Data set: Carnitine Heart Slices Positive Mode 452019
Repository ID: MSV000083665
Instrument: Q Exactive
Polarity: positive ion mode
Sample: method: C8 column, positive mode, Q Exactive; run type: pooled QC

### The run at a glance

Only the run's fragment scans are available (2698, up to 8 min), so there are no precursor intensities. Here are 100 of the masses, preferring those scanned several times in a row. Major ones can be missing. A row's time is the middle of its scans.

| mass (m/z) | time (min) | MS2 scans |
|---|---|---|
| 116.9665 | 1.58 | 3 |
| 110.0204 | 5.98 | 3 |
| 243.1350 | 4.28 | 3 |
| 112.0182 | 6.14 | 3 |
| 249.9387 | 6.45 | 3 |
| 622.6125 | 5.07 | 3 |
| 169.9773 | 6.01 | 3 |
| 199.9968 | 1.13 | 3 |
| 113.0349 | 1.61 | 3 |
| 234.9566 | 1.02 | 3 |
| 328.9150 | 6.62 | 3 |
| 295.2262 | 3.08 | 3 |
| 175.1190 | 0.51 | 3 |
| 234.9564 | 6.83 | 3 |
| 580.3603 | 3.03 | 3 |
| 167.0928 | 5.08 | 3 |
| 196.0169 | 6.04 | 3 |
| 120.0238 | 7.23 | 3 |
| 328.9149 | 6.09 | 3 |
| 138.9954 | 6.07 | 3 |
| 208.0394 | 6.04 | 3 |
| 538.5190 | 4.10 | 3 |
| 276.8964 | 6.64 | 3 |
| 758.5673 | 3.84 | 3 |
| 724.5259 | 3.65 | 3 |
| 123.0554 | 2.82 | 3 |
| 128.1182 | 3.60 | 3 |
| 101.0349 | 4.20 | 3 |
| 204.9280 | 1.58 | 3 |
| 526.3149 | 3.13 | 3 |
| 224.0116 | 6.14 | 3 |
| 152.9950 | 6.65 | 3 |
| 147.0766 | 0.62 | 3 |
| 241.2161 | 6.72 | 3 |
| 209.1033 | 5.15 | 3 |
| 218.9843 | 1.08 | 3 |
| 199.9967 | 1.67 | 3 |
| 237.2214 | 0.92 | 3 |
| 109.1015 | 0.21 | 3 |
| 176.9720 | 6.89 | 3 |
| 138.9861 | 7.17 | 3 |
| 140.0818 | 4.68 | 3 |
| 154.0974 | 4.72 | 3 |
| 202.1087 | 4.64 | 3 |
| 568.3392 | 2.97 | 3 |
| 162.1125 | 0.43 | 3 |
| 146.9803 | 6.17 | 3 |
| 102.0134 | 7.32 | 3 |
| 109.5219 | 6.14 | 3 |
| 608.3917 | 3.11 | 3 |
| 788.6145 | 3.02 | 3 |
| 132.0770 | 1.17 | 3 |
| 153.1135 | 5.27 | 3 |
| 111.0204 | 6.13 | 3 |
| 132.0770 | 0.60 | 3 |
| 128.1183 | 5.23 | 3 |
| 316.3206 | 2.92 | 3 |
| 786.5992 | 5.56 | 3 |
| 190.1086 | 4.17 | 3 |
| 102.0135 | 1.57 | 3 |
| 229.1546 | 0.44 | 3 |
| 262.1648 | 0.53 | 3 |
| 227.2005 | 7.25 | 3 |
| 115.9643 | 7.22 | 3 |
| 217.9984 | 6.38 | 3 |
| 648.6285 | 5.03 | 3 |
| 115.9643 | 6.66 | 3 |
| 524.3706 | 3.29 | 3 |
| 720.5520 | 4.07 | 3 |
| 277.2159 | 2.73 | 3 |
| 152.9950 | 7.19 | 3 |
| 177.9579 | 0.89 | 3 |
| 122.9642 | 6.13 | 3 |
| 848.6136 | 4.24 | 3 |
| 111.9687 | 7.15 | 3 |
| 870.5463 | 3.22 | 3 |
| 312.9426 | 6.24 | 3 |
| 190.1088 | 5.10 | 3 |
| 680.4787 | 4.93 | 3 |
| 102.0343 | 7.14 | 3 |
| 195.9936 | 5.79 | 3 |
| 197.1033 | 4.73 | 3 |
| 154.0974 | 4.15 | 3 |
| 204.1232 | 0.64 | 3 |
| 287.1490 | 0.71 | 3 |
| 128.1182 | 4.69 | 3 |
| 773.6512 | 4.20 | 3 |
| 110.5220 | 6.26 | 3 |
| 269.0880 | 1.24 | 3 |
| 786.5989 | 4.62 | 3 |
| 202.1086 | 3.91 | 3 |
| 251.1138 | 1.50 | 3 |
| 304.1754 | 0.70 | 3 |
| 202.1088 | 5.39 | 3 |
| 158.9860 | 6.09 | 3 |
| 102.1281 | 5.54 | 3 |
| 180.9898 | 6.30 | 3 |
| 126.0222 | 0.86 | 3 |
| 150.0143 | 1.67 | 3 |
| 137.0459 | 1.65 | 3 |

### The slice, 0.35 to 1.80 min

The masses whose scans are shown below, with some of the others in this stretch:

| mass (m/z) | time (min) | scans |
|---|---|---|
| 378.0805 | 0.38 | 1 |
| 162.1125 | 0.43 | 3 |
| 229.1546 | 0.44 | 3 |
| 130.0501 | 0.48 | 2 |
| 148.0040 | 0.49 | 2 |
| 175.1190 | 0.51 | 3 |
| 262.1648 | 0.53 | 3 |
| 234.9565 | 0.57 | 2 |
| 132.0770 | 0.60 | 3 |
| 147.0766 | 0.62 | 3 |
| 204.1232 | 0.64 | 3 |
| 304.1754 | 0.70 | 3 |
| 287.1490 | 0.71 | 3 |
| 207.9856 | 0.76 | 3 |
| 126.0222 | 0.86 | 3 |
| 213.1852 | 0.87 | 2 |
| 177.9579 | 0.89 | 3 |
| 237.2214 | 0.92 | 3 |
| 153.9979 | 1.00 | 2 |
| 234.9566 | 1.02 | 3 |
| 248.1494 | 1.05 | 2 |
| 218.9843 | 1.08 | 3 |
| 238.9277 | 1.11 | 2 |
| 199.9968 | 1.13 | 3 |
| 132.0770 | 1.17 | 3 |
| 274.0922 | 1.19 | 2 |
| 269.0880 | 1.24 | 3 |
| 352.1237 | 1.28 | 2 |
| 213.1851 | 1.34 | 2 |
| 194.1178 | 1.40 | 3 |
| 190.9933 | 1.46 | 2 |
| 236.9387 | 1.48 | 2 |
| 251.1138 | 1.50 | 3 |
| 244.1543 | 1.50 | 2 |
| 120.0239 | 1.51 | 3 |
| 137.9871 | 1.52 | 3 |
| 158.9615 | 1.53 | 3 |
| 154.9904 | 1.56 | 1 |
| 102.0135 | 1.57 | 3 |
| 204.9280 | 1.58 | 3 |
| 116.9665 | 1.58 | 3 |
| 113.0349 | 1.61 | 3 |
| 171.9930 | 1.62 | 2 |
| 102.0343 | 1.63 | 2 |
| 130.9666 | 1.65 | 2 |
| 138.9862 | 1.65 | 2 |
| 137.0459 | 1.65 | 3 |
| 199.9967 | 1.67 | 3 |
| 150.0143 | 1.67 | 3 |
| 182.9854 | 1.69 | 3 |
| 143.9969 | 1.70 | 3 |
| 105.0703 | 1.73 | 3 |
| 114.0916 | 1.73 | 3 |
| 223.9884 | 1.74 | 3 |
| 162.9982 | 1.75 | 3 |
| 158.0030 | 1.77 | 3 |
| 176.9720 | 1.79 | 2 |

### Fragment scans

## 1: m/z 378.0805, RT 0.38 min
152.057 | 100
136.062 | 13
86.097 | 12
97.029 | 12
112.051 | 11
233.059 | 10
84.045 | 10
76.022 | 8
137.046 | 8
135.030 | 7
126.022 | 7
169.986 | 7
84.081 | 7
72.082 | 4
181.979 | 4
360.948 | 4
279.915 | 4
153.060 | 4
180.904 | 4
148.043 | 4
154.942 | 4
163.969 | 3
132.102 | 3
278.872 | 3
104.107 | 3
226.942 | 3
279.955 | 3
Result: C11H17N5O8P+; most likely C11H16N5O8P as [M+H]+. No structure assigned. (p = 0.83).
Peak assignments: 72.082 = C4H10N+; 84.045 = C4H6NO+; 84.081 = C5H10N+; 86.097 = C5H12N+; 97.029 = C5H5O2+; 112.051 = C4H6N3O+; 135.030 = C5H3N4O+; 136.062 = C5H6N5+

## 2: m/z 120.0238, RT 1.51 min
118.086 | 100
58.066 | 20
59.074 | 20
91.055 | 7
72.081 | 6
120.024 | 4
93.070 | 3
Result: No confident match or formula.

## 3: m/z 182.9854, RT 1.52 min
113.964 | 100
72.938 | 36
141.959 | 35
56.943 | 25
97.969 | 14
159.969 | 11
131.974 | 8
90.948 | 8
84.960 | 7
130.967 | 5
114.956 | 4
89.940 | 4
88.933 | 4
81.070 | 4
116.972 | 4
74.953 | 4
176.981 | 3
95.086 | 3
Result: Likely inorganic or metal-containing ion. (p = 0.80)

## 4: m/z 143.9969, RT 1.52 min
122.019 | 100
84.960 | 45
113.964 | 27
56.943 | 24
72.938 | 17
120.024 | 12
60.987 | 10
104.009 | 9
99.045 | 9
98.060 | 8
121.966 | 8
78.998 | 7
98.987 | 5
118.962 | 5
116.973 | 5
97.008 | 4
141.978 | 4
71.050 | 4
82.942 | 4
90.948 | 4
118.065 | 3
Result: Likely inorganic or metal-containing ion. A better scan would help confirm this. (p = 0.78)

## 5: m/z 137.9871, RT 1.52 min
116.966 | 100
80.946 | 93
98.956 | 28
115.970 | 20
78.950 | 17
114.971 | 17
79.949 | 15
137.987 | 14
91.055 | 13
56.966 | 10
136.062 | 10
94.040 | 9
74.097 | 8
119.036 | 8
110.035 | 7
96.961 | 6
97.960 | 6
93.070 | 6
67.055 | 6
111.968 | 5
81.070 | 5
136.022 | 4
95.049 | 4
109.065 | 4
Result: Likely inorganic or metal-containing ion. A better scan would help confirm this. (p = 0.78)

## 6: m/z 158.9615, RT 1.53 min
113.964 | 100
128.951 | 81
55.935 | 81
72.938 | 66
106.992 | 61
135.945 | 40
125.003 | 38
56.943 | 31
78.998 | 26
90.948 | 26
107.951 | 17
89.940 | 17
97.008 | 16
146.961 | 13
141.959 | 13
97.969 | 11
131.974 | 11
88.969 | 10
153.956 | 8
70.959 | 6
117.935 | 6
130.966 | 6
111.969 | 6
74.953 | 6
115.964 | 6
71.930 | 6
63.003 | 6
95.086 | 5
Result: Likely salt cluster ion. (p = 0.80)

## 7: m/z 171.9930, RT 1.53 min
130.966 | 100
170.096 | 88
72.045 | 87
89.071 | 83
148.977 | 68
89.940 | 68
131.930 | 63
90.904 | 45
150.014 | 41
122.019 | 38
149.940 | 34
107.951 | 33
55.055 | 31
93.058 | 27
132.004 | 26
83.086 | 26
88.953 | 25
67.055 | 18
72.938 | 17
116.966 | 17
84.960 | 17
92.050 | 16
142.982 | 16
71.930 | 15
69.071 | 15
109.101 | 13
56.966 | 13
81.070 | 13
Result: Likely inorganic or metal-containing ion. A better scan would help confirm this. (p = 0.78)

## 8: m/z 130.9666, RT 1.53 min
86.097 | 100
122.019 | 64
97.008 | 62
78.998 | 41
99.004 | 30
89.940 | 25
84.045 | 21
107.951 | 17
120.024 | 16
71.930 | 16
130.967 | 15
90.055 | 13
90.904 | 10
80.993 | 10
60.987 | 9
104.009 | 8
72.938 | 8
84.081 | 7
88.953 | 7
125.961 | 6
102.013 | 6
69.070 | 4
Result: No annotation.

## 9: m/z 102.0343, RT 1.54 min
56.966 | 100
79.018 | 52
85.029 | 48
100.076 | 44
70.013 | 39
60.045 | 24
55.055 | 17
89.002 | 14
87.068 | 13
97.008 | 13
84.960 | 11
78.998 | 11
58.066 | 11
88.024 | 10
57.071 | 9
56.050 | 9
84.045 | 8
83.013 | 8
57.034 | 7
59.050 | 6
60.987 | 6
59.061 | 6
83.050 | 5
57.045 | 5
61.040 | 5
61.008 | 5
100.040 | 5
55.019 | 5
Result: Unassigned.

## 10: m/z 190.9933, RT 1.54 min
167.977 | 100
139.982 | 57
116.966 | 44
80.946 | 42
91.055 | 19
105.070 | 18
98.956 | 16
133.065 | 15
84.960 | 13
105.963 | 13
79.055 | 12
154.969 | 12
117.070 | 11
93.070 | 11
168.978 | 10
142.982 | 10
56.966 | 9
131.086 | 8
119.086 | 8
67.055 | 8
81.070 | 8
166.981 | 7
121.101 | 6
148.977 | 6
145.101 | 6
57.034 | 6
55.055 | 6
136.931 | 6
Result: Likely inorganic or metal-containing ion. (p = 0.80)

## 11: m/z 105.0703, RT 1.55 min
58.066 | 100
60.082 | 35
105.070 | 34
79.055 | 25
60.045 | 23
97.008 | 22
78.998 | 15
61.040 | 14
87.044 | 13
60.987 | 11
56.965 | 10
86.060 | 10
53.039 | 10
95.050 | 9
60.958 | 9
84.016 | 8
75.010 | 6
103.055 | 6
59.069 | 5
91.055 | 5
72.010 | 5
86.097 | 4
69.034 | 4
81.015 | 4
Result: Ion formula probably C8H9+. May be an in-source fragment.

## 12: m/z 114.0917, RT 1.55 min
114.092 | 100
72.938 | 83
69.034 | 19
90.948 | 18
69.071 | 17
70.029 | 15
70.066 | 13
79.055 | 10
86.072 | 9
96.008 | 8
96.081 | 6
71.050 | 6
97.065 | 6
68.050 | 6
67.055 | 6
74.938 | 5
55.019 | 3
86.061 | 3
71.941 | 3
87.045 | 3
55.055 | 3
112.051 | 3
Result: C6H12NO+; most likely C6H11NO as [M+H]+. No structure assigned.

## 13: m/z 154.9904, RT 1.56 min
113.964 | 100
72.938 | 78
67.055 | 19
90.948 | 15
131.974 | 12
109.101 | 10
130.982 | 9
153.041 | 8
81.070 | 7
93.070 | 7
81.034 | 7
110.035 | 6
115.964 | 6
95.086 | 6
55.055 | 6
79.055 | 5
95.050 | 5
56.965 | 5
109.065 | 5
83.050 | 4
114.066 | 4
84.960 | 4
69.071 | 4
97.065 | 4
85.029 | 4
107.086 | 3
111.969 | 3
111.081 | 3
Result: Likely iron adduct ion: FeC4H7N2O+. (p = 0.94)

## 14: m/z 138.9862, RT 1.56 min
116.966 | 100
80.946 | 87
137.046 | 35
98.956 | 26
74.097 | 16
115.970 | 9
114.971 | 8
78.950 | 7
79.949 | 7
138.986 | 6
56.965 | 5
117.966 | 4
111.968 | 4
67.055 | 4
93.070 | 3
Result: Likely inorganic or metal-containing ion. (p = 0.80)

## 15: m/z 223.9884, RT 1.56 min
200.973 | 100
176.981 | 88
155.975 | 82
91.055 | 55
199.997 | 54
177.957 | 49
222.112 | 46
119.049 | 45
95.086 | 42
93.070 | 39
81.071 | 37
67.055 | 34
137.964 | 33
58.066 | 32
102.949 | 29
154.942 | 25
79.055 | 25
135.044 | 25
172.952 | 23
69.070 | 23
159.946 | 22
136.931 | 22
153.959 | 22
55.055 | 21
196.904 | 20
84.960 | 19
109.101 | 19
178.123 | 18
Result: Likely inorganic or metal-containing ion. A better scan would help confirm this. (p = 0.78)

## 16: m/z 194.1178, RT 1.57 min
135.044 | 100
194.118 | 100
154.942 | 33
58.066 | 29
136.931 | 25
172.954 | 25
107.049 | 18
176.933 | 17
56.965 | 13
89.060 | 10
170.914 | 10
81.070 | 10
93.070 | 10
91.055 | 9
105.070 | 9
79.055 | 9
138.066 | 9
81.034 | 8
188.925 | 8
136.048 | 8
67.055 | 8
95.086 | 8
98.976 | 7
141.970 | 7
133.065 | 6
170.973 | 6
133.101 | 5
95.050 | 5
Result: C11H16NO2+; most likely C11H15NO2 as [M+H]+. No structure assigned. (p = 0.77).
Peak assignments: 58.066 = C3H8N+ (loss of C8H8O2); 67.055 = C5H7+ (loss of C6H9NO2); 79.055 = C6H7+ (loss of C5H9NO2); 81.034 = C5H5O+ (loss of C6H11NO); 81.070 = C6H9+ (loss of C5H7NO2); 91.055 = C7H7+ (loss of C4H9NO2); 93.070 = C7H9+ (loss of C4H7NO2); 95.050 = C6H7O+ (loss of C5H9NO); 95.086 = C7H11+ (loss of C4H5NO2); 105.070 = C8H9+ (loss of C3H7NO2); 107.049 = C7H7O+ (loss of C4H9NO); 133.065 = C9H9O+ (loss of C2H7NO); 133.101 = C10H13+ (loss of CH3NO2); 135.044 = C8H7O2+ (loss of C3H9N); 194.118 = precursor

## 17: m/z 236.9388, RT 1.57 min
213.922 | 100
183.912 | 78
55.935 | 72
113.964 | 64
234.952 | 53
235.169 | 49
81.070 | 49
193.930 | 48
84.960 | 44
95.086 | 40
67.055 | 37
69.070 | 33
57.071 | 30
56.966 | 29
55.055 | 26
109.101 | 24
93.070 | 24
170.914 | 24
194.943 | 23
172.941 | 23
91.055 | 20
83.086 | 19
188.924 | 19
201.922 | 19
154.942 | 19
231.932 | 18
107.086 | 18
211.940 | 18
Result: Likely inorganic or metal-containing ion. A better scan would help confirm this. (p = 0.78)

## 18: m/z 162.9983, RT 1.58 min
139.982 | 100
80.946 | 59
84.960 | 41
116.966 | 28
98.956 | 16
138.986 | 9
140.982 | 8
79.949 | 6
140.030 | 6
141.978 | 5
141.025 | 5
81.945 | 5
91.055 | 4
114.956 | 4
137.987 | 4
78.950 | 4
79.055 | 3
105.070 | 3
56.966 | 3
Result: Likely inorganic or metal-containing ion. (p = 0.80)

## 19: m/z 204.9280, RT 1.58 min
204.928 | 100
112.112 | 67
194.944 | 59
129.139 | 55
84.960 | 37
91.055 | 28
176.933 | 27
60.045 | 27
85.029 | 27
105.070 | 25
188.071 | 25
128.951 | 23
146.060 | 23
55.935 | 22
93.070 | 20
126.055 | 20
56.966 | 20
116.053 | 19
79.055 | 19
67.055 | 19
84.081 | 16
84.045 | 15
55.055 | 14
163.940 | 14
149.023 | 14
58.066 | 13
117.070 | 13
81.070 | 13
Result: No confident match or formula.

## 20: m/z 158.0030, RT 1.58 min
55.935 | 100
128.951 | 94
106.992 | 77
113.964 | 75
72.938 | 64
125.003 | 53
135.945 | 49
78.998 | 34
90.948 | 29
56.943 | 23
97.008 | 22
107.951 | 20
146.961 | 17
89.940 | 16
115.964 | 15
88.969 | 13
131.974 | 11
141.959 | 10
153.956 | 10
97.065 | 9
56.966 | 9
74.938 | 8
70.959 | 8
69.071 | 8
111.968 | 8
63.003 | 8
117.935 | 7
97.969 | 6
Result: Likely inorganic or metal-containing ion. (p = 0.80)

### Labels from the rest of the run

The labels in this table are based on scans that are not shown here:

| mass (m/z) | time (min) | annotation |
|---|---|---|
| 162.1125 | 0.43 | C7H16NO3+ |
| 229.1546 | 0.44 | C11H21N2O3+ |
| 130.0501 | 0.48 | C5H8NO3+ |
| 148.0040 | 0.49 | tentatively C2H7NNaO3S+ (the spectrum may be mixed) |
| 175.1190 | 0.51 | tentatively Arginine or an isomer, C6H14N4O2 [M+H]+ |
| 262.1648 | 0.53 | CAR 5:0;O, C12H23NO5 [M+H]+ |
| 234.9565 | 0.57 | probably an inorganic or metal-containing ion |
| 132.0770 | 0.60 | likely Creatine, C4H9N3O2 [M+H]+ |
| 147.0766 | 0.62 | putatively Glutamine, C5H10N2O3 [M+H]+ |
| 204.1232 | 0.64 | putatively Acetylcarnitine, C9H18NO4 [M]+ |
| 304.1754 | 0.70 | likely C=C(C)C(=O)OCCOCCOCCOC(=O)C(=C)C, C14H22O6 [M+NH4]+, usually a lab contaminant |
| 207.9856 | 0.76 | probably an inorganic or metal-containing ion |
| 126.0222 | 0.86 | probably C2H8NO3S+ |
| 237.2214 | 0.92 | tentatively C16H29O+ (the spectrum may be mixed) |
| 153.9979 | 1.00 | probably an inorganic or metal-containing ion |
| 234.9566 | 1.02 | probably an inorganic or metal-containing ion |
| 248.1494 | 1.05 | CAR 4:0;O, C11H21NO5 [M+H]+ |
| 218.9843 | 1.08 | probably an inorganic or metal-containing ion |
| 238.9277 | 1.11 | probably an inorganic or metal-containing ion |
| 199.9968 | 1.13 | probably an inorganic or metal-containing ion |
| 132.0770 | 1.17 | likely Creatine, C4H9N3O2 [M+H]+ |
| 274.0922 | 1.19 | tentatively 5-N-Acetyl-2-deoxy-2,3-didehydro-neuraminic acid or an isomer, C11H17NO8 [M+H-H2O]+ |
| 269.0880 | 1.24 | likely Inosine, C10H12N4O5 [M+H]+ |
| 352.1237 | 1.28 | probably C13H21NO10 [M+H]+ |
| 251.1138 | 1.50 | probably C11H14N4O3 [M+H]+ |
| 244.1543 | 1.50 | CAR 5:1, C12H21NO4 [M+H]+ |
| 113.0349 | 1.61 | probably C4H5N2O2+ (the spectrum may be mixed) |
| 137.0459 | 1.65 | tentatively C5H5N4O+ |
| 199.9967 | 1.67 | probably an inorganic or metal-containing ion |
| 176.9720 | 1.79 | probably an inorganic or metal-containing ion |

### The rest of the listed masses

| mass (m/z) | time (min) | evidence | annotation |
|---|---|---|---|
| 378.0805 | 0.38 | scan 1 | probably C11H16N5O8P [M+H]+ |
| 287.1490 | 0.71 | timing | probably [M+H]+ of the molecule that gives 304.1754 (likely C=C(C)C(=O)OCCOCCOCCOC(=O)C(=C)C), usually a lab contaminant |
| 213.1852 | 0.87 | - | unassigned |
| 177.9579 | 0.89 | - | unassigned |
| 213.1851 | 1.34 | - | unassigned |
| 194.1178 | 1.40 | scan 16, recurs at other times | probably C11H15NO2 [M+H]+ (perhaps background, or a peak's tail) |
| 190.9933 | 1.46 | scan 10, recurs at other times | probably an inorganic or metal-containing ion (perhaps background, or a peak's tail) |
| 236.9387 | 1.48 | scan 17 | probably an inorganic or metal-containing ion |
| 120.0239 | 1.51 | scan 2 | unassigned |
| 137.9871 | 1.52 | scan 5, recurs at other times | probably an inorganic or metal-containing ion (perhaps background, or a peak's tail) |
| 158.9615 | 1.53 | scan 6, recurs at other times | probably a salt cluster ion (perhaps background, or a peak's tail) |
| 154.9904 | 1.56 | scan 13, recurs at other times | probably an iron adduct ion (perhaps background, or a peak's tail) |
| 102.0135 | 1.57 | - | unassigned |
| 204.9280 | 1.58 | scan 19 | unassigned |
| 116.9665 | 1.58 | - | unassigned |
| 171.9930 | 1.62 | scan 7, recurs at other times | probably an inorganic or metal-containing ion (perhaps background, or a peak's tail) |
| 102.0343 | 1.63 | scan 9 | unassigned |
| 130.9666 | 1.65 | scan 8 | unassigned |
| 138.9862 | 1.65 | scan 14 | probably an inorganic or metal-containing ion |
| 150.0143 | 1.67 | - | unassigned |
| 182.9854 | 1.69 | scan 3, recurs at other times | probably an inorganic or metal-containing ion (perhaps background, or a peak's tail) |
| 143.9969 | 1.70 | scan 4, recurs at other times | probably an inorganic or metal-containing ion (perhaps background, or a peak's tail) |
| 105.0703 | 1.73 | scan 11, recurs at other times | tentatively C8H9+ (perhaps background, or a peak's tail) |
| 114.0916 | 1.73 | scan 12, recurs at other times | probably C6H11NO [M+H]+ (perhaps background, or a peak's tail) |
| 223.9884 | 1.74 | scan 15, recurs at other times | probably an inorganic or metal-containing ion (perhaps background, or a peak's tail) |
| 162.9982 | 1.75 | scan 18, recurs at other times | probably an inorganic or metal-containing ion (perhaps background, or a peak's tail) |
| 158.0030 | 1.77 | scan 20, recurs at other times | probably an inorganic or metal-containing ion (perhaps background, or a peak's tail) |

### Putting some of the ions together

- At 0.70 min, 2 masses probably come from one molecule, likely C=C(C)C(=O)OCCOCCOCCOC(=O)C(=C)C (C14H22O6), usually a lab contaminant: 304.1754 [M+NH4]+ and 287.1490 [M+H]+.